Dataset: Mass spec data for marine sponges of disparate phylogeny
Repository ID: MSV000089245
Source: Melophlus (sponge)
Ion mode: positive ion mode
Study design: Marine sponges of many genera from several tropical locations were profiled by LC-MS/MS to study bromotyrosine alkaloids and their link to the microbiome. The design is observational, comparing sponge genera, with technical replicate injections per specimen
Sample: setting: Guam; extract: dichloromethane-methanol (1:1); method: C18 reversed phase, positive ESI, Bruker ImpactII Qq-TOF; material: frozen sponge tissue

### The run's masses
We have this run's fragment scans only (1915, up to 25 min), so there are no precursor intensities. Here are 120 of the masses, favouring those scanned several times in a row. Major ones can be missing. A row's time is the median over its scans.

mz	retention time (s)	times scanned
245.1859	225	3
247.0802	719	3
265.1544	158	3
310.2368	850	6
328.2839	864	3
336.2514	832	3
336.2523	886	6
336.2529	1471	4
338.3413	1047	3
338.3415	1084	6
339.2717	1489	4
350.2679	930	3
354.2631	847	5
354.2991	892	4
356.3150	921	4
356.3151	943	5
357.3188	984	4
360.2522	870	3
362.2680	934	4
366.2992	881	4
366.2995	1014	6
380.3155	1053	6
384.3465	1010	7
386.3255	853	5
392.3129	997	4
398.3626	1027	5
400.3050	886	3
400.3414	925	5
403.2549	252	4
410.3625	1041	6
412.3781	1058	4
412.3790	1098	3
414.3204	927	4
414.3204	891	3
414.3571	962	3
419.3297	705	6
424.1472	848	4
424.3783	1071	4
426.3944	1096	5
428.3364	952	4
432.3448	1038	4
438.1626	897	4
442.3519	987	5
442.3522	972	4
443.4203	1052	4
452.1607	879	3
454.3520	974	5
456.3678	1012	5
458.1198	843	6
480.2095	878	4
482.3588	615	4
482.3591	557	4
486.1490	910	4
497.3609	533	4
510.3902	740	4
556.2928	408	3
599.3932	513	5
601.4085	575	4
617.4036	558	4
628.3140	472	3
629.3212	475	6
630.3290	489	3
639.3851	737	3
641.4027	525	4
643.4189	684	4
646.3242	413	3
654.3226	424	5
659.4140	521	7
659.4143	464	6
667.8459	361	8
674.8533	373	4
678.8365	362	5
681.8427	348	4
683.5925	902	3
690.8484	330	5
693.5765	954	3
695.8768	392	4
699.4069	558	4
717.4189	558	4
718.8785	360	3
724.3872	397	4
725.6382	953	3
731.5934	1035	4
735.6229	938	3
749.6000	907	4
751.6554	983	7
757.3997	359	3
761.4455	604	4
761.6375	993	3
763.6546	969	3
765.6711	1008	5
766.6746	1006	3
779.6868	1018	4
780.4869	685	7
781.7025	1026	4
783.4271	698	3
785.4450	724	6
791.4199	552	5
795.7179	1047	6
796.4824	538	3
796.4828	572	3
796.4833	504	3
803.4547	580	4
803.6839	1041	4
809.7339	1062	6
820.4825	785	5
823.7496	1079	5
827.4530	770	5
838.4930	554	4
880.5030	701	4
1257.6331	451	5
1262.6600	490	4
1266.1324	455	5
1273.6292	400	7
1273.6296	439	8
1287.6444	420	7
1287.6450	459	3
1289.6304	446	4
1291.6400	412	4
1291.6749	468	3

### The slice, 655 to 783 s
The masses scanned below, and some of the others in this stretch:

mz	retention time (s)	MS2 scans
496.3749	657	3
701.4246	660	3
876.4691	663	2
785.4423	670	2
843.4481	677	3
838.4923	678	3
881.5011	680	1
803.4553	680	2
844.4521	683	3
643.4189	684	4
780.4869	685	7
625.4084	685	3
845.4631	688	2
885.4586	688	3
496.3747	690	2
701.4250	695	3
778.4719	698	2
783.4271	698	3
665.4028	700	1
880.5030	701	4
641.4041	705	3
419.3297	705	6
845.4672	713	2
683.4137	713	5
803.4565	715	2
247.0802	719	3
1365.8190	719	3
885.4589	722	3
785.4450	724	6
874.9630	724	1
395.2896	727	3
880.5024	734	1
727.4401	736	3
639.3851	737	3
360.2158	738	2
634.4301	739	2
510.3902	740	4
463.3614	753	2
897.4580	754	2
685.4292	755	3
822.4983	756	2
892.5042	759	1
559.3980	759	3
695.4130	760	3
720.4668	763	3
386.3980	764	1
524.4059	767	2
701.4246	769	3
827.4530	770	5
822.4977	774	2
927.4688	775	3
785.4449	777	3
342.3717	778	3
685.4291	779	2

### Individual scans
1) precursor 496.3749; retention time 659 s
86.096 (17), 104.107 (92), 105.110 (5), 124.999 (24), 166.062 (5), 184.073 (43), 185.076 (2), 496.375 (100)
Probably LPC O-17:0, C25H54NO6P, as [M+H]+.
Peak formulas, by exact mass: 86.096 C5H12N+; 104.107 C5H14NO+; 124.999 C2H6O4P+; 166.062 C5H13NO3P+; 184.073 C5H15NO4P+; 496.375 C25H55NO6P+ (precursor)

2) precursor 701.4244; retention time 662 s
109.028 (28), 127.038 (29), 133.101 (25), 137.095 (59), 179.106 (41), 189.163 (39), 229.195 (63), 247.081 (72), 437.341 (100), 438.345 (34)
Ion C40H61O10+, likely [M+H]+ of C40H60O10; structure open.
Peak formulas, by exact mass: 109.028 C6H5O2+; 127.038 C6H7O3+; 133.101 C10H13+; 137.095 C9H13O+; 179.106 C11H15O2+; 189.163 C14H21+; 229.195 C17H25+; 247.081 C10H15O7+; 437.341 C30H45O2+

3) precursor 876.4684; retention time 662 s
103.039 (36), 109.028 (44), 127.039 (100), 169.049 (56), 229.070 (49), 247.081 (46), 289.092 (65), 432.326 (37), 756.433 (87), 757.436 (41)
Small ions: 109.028 C6H5O2+, 103.039 C4H7O3+.

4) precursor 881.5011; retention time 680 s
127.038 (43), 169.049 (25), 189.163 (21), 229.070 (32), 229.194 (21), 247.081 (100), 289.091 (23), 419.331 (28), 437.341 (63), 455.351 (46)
Ion formula probably C46H74NO15+. The selected precursor is its M+1 isotope peak.

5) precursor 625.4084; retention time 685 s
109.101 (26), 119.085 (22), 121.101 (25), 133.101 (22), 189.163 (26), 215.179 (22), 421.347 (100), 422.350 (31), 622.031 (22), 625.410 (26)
Ion formula probably C38H57O7+.
Peak formulas, by exact mass: 109.101 C8H13+; 119.085 C9H11+; 121.101 C9H13+; 133.101 C10H13+; 189.163 C14H21+; 215.179 C16H23+; 421.347 C30H45O+; 625.410 C38H57O7+ (precursor)

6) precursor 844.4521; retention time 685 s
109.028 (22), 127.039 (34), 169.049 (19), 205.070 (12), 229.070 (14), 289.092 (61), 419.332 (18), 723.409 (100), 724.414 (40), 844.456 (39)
Ion C44H68NaO14+, likely [M+Na]+ of C44H68O14; structure open. The selected precursor is its M+1 isotope peak.

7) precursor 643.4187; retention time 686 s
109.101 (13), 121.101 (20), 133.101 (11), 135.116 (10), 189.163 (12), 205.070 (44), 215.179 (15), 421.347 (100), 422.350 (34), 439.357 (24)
Ion formula C38H59O8+; adduct and structure open.
Peak formulas, by exact mass: 109.101 C8H13+; 121.101 C9H13+; 133.101 C10H13+; 135.116 C10H15+; 189.163 C14H21+; 205.070 C8H13O6+; 215.179 C16H23+; 421.347 C30H45O+; 439.357 C30H47O2+

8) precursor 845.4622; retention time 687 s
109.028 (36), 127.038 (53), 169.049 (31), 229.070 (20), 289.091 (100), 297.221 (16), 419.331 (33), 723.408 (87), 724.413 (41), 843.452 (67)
Small ions: 109.028 C6H5O2+.

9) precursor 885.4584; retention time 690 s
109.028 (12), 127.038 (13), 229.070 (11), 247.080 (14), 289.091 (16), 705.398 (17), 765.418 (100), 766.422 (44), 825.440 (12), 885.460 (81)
Ion C46H70NaO15+, likely [M+Na]+ of C46H70O15; structure open.
Peak formulas, by exact mass: 109.028 C6H5O2+; 127.038 C6H7O3+; 229.070 C10H13O6+; 247.080 C10H15O7+; 289.091 C12H17O8+; 705.398 C40H58NaO9+; 885.460 C46H70NaO15+ (precursor)

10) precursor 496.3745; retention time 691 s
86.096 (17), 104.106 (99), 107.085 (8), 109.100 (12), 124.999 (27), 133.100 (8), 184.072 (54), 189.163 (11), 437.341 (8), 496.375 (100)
Probably LPC O-17:0, C25H54NO6P, as [M+H]+.
Peak formulas, by exact mass: 86.096 C5H12N+; 104.106 C5H14NO+; 107.085 C8H11+; 109.100 C8H13+; 124.999 C2H6O4P+; 133.100 C10H13+; 184.072 C5H15NO4P+; 189.163 C14H21+; 496.375 C25H55NO6P+ (precursor)

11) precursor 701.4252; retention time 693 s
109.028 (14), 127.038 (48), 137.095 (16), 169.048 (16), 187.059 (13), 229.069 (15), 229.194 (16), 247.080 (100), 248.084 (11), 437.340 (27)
Ion C40H61O10+, likely [M+H]+ of C40H60O10; structure open.
Peak formulas, by exact mass: 109.028 C6H5O2+; 127.038 C6H7O3+; 137.095 C9H13O+; 169.048 C8H9O4+; 187.059 C8H11O5+; 229.069 C10H13O6+; 229.194 C17H25+; 247.080 C10H15O7+; 437.340 C30H45O2+

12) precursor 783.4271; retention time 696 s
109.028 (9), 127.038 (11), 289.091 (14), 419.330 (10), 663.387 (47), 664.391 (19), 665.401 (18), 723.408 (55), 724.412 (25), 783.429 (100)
Ion C42H64NaO12+, likely [M+Na]+ of C42H64O12; structure open.
Peak formulas, by exact mass: 109.028 C6H5O2+; 127.038 C6H7O3+; 289.091 C12H17O8+; 419.330 C30H43O+; 783.429 C42H64NaO12+ (precursor)

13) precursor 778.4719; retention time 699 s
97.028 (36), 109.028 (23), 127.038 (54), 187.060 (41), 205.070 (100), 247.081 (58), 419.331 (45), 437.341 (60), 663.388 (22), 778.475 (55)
Elutes with scan 12, and together they fit one molecule, C42H64O12, as [M+Na]+ there and [M+NH4]+ here. The ion is then C42H68NO12+.
Peak formulas, by exact mass: 97.028 C5H5O2+; 109.028 C6H5O2+; 127.038 C6H7O3+; 187.060 C8H11O5+; 205.070 C8H13O6+; 247.081 C10H15O7+; 419.331 C30H43O+; 437.341 C30H45O2+; 663.388 C40H55O8+; 778.475 C42H68NO12+ (precursor)

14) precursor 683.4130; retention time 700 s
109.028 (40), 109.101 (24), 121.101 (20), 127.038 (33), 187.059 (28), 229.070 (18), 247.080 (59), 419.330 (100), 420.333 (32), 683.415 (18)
Ion formula probably C40H59O9+.
Peak formulas, by exact mass: 109.028 C6H5O2+; 109.101 C8H13+; 121.101 C9H13+; 127.038 C6H7O3+; 187.059 C8H11O5+; 229.070 C10H13O6+; 247.080 C10H15O7+; 419.330 C30H43O+; 683.415 C40H59O9+ (precursor)

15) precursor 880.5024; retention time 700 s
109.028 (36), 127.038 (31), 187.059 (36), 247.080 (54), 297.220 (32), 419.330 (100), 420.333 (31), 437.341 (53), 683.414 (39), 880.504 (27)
Ion C46H74NO15+, likely [M+NH4]+ of C46H70O15; structure open.
Peak formulas, by exact mass: 109.028 C6H5O2+; 127.038 C6H7O3+; 187.059 C8H11O5+; 247.080 C10H15O7+; 297.220 C21H29O+; 419.330 C30H43O+; 437.341 C30H45O2+; 683.414 C40H59O9+; 880.504 C46H74NO15+ (precursor)

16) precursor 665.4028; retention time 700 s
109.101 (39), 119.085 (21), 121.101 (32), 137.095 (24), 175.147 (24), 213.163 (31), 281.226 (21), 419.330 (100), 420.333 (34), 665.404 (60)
Ion formula C40H57O8+; adduct and structure open.
Peak formulas, by exact mass: 109.101 C8H13+; 119.085 C9H11+; 121.101 C9H13+; 137.095 C9H13O+; 175.147 C13H19+; 213.163 C16H21+; 281.226 C21H29+; 419.330 C30H43O+; 665.404 C40H57O8+ (precursor)

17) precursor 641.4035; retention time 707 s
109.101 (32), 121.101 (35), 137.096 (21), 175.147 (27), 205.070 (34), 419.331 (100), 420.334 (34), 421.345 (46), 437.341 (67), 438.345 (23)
Ion formula probably C38H57O8+.
Peak formulas, by exact mass: 109.101 C8H13+; 121.101 C9H13+; 137.096 C9H13O+; 175.147 C13H19+; 205.070 C8H13O6+; 419.331 C30H43O+; 421.345 C30H45O+; 437.341 C30H45O2+

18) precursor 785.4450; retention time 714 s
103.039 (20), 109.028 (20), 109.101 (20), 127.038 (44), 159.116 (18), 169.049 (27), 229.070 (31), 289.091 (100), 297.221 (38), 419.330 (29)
Ion formula C44H65O12+; adduct and structure open.
Peak formulas, by exact mass: 103.039 C4H7O3+; 109.028 C6H5O2+; 109.101 C8H13+; 127.038 C6H7O3+; 159.116 C12H15+; 169.049 C8H9O4+; 229.070 C10H13O6+; 289.091 C12H17O8+; 297.221 C21H29O+; 419.330 C30H43O+

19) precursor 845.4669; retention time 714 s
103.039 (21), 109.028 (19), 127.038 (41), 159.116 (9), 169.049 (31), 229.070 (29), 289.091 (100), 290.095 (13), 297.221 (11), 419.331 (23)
Ion formula probably C46H69O14+.
Peak formulas, by exact mass: 103.039 C4H7O3+; 109.028 C6H5O2+; 127.038 C6H7O3+; 159.116 C12H15+; 169.049 C8H9O4+; 229.070 C10H13O6+; 289.091 C12H17O8+; 297.221 C21H29O+; 419.331 C30H43O+

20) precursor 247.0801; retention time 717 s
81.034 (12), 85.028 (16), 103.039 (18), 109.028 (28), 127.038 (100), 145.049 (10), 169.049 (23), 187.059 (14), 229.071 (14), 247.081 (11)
Ion formula C10H15O7+; adduct and structure open.
Peak formulas, by exact mass: 81.034 C5H5O+; 85.028 C4H5O2+; 103.039 C4H7O3+; 109.028 C6H5O2+; 127.038 C6H7O3+; 145.049 C6H9O4+; 169.049 C8H9O4+; 187.059 C8H11O5+; 229.071 C10H13O6+; 247.081 C10H15O7+ (precursor)

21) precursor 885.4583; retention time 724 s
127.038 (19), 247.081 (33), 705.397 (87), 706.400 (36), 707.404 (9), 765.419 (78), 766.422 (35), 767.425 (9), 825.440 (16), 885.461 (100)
Ion C46H70NaO15+, likely [M+Na]+ of C46H70O15; structure open.
Peak formulas, by exact mass: 127.038 C6H7O3+; 247.081 C10H15O7+; 705.397 C40H58NaO9+; 885.461 C46H70NaO15+ (precursor)

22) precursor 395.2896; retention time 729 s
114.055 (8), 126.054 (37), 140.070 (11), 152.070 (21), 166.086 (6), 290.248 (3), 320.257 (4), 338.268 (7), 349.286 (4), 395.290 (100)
Ion formula C22H39N2O4+; adduct and structure open.
Peak formulas, by exact mass: 114.055 C5H8NO2+; 126.054 C6H8NO2+; 140.070 C7H10NO2+; 152.070 C8H10NO2+; 166.086 C9H12NO2+; 290.248 C19H32NO+; 320.257 C20H34NO2+; 338.268 C20H36NO3+; 395.290 C22H39N2O4+ (precursor)

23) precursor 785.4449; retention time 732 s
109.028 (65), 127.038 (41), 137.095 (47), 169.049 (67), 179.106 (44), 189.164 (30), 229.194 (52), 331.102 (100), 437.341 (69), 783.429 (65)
Ion C44H65O12+, likely [M+H]+ of C44H64O12; structure open.
Peak formulas, by exact mass: 109.028 C6H5O2+; 127.038 C6H7O3+; 137.095 C9H13O+; 169.049 C8H9O4+; 179.106 C11H15O2+; 189.164 C14H21+; 229.194 C17H25+; 331.102 C14H19O9+; 437.341 C30H45O2+

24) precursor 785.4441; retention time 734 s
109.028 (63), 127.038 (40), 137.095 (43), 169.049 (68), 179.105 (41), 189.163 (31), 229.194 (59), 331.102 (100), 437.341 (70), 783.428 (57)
Ion C44H65O12+, likely [M+H]+ of C44H64O12; structure open.
Peak formulas, by exact mass: 109.028 C6H5O2+; 127.038 C6H7O3+; 137.095 C9H13O+; 169.049 C8H9O4+; 179.105 C11H15O2+; 189.163 C14H21+; 229.194 C17H25+; 331.102 C14H19O9+; 437.341 C30H45O2+

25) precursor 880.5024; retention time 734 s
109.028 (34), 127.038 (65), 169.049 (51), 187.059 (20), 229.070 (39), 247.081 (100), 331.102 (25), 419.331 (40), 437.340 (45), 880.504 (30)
Ion C46H74NO15+, likely [M+NH4]+ of C46H70O15; structure open.
Peak formulas, by exact mass: 109.028 C6H5O2+; 127.038 C6H7O3+; 169.049 C8H9O4+; 187.059 C8H11O5+; 229.070 C10H13O6+; 247.081 C10H15O7+; 331.102 C14H19O9+; 419.331 C30H43O+; 437.340 C30H45O2+; 880.504 C46H74NO15+ (precursor)

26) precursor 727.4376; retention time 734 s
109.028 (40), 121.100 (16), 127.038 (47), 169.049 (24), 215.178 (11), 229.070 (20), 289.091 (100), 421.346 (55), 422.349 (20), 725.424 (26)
Small ions: 121.100 C9H13+. Candidate ion formulas, none certain: C40H64NaO10+ 0.19.

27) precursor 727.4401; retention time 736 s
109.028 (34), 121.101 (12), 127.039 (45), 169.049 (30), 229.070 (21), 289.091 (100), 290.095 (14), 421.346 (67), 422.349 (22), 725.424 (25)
Small ions: 121.101 C9H13+.

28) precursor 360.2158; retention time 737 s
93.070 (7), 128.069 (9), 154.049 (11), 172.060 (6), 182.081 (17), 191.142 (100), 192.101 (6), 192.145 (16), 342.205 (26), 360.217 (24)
Ion formula C21H30NO4+; adduct and structure open.
Peak formulas, by exact mass: 93.070 C7H9+; 128.069 C6H10NO2+; 154.049 C7H8NO3+; 172.060 C7H10NO4+; 182.081 C9H12NO3+; 191.142 C13H19O+; 192.101 C11H14NO2+; 342.205 C21H28NO3+; 360.217 C21H30NO4+ (precursor)

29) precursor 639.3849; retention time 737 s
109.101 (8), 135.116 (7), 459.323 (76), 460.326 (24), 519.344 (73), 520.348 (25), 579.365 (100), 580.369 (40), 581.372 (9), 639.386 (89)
Ion C36H56NaO8+, likely [M+Na]+ of C36H56O8; structure open.
Peak formulas, by exact mass: 109.101 C8H13+; 135.116 C10H15+; 459.323 C30H44NaO2+; 579.365 C34H52NaO6+; 639.386 C36H56NaO8+ (precursor)

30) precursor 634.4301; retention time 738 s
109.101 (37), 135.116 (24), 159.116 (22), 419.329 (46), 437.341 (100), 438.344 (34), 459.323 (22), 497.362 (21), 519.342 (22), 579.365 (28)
Comes out with scan 29, and together they fit one molecule, C36H56O8, as [M+Na]+ there and [M+NH4]+ here. So this ion is probably C36H60NO8+.
Peak formulas, by exact mass: 109.101 C8H13+; 135.116 C10H15+; 159.116 C12H15+; 437.341 C30H45O2+; 497.362 C32H49O4+

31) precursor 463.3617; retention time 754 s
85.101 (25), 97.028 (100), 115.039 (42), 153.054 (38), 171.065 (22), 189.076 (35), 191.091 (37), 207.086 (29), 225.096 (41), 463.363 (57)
Ion C25H51O7+, likely [M+H]+ of C25H50O7; structure open.
Peak formulas, by exact mass: 85.101 C6H13+; 97.028 C5H5O2+; 115.039 C5H7O3+; 153.054 C8H9O3+; 171.065 C8H11O4+; 189.076 C8H13O5+; 191.091 C8H15O5+; 207.086 C8H15O6+; 225.096 C8H17O7+; 463.363 C25H51O7+ (precursor)
Chance of each structure for C25H50O7 [M+H]+: sacrotride A, CCCCCCC(C)CCCCCCCCCOCC(O)COC1C(O)C(O)C(O)C1O 0.26; CC(C)CCCCCCCCCCCCCCOCC(O)COC1C(O)C(O)C(O)C1O 0.13; not listed 0.61

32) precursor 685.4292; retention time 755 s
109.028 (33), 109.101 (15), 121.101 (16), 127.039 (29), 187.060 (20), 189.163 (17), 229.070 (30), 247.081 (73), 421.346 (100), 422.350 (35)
Ion formula C40H61O9+; adduct and structure open.
Peak formulas, by exact mass: 109.028 C6H5O2+; 109.101 C8H13+; 121.101 C9H13+; 127.039 C6H7O3+; 187.060 C8H11O5+; 189.163 C14H21+; 229.070 C10H13O6+; 247.081 C10H15O7+; 421.346 C30H45O+

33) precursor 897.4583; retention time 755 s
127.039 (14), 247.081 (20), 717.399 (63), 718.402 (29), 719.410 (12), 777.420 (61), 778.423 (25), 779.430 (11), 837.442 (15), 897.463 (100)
Small ions: 127.039 C6H7O3+.

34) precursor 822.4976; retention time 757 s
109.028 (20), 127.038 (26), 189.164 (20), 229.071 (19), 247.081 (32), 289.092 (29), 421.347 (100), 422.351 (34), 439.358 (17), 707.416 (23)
Ion C44H72NO13+, likely [M+NH4]+ of C44H68O13; structure open. Likely class: Prenol lipids.
Peak formulas, by exact mass: 109.028 C6H5O2+; 127.038 C6H7O3+; 189.164 C14H21+; 229.071 C10H13O6+; 247.081 C10H15O7+; 289.092 C12H17O8+; 421.347 C30H45O+; 707.416 C42H59O9+

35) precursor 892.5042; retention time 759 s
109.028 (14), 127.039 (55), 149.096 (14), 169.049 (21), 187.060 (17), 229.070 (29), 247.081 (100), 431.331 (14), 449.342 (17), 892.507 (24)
Small ions: 127.039 C6H7O3+, 109.028 C6H5O2+.

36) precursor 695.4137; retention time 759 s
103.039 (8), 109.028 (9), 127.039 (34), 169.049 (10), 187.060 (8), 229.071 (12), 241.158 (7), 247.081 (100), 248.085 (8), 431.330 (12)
Candidate ion formulas, none certain: C41H59O9+ 0.63. Top candidate: [M+H]+ of C41H58O9. Under C41H59O9+: assigned ions: 431.330 C31H43O+, 247.081 C10H15O7+, 241.158 C17H21O+, 229.071 C10H13O6+, 187.060 C8H11O5+, 169.049 C8H9O4+, 127.039 C6H7O3+, 109.028 C6H5O2+, 103.039 C4H7O3+.

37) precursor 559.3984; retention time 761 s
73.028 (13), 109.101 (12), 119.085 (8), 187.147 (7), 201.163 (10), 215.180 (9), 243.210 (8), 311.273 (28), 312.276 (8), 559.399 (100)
Ion formula probably C34H55O6+.
Peak formulas, by exact mass: 73.028 C3H5O2+; 109.101 C8H13+; 119.085 C9H11+; 187.147 C14H19+; 201.163 C15H21+; 215.180 C16H23+; 243.210 C18H27+; 311.273 C23H35+; 559.399 C34H55O6+ (precursor)

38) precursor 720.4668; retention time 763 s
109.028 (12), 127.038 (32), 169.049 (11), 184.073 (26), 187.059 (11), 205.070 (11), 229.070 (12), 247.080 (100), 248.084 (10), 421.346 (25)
Ion C40H66NO10+, likely [M+NH4]+ of C40H62O10; structure open.
Peak formulas, by exact mass: 109.028 C6H5O2+; 127.038 C6H7O3+; 169.049 C8H9O4+; 187.059 C8H11O5+; 205.070 C8H13O6+; 229.070 C10H13O6+; 247.080 C10H15O7+; 421.346 C30H45O+

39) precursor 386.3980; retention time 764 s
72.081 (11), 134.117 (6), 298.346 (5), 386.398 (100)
Ion formula C24H52NO2+; adduct and structure open.
Peak formulas, by exact mass: 72.081 C4H10N+; 134.117 C6H16NO2+; 298.346 C20H44N+; 386.398 C24H52NO2+ (precursor)

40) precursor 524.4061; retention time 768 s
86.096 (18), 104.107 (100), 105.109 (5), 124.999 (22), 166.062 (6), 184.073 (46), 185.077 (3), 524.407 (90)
Ion formula C27H59NO6P+; adduct and structure open.
Peak formulas, by exact mass: 86.096 C5H12N+; 104.107 C5H14NO+; 124.999 C2H6O4P+; 166.062 C5H13NO3P+; 184.073 C5H15NO4P+; 524.407 C27H59NO6P+ (precursor)

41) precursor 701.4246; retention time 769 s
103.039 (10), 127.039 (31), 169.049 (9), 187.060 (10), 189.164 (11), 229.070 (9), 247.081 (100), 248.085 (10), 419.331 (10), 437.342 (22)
Ion C40H61O10+, likely [M+H]+ of C40H60O10; structure open.
Peak formulas, by exact mass: 103.039 C4H7O3+; 127.039 C6H7O3+; 169.049 C8H9O4+; 187.060 C8H11O5+; 229.070 C10H13O6+; 247.081 C10H15O7+; 419.331 C30H43O+; 437.342 C30H45O2+

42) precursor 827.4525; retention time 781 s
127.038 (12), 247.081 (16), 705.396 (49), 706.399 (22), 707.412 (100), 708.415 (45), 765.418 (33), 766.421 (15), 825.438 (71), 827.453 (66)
Ion C44H68NaO13+, likely [M+Na]+ of C44H68O13; structure open.
Peak formulas, by exact mass: 127.038 C6H7O3+; 247.081 C10H15O7+; 827.453 C44H68NaO13+ (precursor)

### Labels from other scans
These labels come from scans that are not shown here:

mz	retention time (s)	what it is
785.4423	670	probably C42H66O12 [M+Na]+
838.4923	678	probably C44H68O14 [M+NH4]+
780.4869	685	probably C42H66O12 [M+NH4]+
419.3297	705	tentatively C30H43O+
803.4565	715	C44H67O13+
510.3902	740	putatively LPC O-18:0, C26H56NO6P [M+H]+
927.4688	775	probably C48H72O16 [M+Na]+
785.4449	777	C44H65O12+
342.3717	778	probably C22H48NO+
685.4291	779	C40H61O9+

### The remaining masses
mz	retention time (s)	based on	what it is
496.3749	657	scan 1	likely LPC O-17:0, C25H54NO6P [M+H]+
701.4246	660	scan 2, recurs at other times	probably C40H60O10 [M+H]+ (perhaps background, or a peak's tail)
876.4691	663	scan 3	unassigned
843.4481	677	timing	probably [M+Na]+ of the molecule that gives 838.4923 (C44H68O14)
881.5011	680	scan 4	perhaps an isotope peak of C46H74NO15+
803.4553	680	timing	probably [M+H-H2O]+ of the molecule that gives 838.4923 (C44H68O14)
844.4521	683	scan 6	perhaps an isotope peak of C44H68NaO14+
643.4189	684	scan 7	C38H59O8+
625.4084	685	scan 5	tentatively C38H57O7+
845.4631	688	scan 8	unassigned
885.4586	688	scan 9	probably C46H70O15 [M+Na]+
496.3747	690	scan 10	likely LPC O-17:0, C25H54NO6P [M+H]+
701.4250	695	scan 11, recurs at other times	probably C40H60O10 [M+H]+ (perhaps background, or a peak's tail)
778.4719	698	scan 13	probably C42H64O12 [M+NH4]+
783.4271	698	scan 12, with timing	probably [M+Na]+ of the molecule that gives 778.4719 (C42H64O12)
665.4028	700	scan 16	C40H57O8+
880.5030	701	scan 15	probably C46H70O15 [M+NH4]+
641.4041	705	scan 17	tentatively C38H57O8+
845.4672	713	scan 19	tentatively C46H69O14+
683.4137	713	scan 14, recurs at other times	tentatively C40H59O9+ (perhaps background, or a peak's tail)
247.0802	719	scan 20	C10H15O7+
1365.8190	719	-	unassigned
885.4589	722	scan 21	probably C46H70O15 [M+Na]+
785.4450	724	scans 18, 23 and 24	probably C44H64O12 [M+H]+
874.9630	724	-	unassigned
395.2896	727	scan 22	C22H39N2O4+
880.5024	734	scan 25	probably C46H70O15 [M+NH4]+
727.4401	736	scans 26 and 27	unassigned
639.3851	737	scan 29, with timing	probably [M+Na]+ of the molecule that gives 634.4301 (C36H56O8)
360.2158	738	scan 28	C21H30NO4+
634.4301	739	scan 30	probably C36H56O8 [M+NH4]+
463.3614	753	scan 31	probably C25H50O7 [M+H]+
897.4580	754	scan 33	unassigned
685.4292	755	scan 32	C40H61O9+
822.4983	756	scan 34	probably C44H68O13 [M+NH4]+
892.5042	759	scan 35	unassigned
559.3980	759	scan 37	tentatively C34H55O6+
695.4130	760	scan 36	unassigned
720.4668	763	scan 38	probably C40H62O10 [M+NH4]+
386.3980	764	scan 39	C24H52NO2+
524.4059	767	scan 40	C27H59NO6P+
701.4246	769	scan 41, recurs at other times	probably C40H60O10 [M+H]+ (perhaps background, or a peak's tail)
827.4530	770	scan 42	probably C44H68O13 [M+Na]+
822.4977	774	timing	probably [M+NH4]+ of the molecule that gives 827.4530 (C44H68O13)

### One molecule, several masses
- At 678 s, 3 masses probably come from one molecule, C44H68O14: 838.4923 [M+NH4]+, 843.4481 [M+Na]+ and 803.4553 [M+H-H2O]+.
- At 698 s, 2 masses probably come from one molecule, C42H64O12: 778.4719 [M+NH4]+ and 783.4271 [M+Na]+.
- At 739 s, 2 masses probably come from one molecule, C36H56O8: 634.4301 [M+NH4]+ and 639.3851 [M+Na]+.
- At 770 s, 2 masses probably come from one molecule, C44H68O13: 827.4530 [M+Na]+ and 822.4977 [M+NH4]+.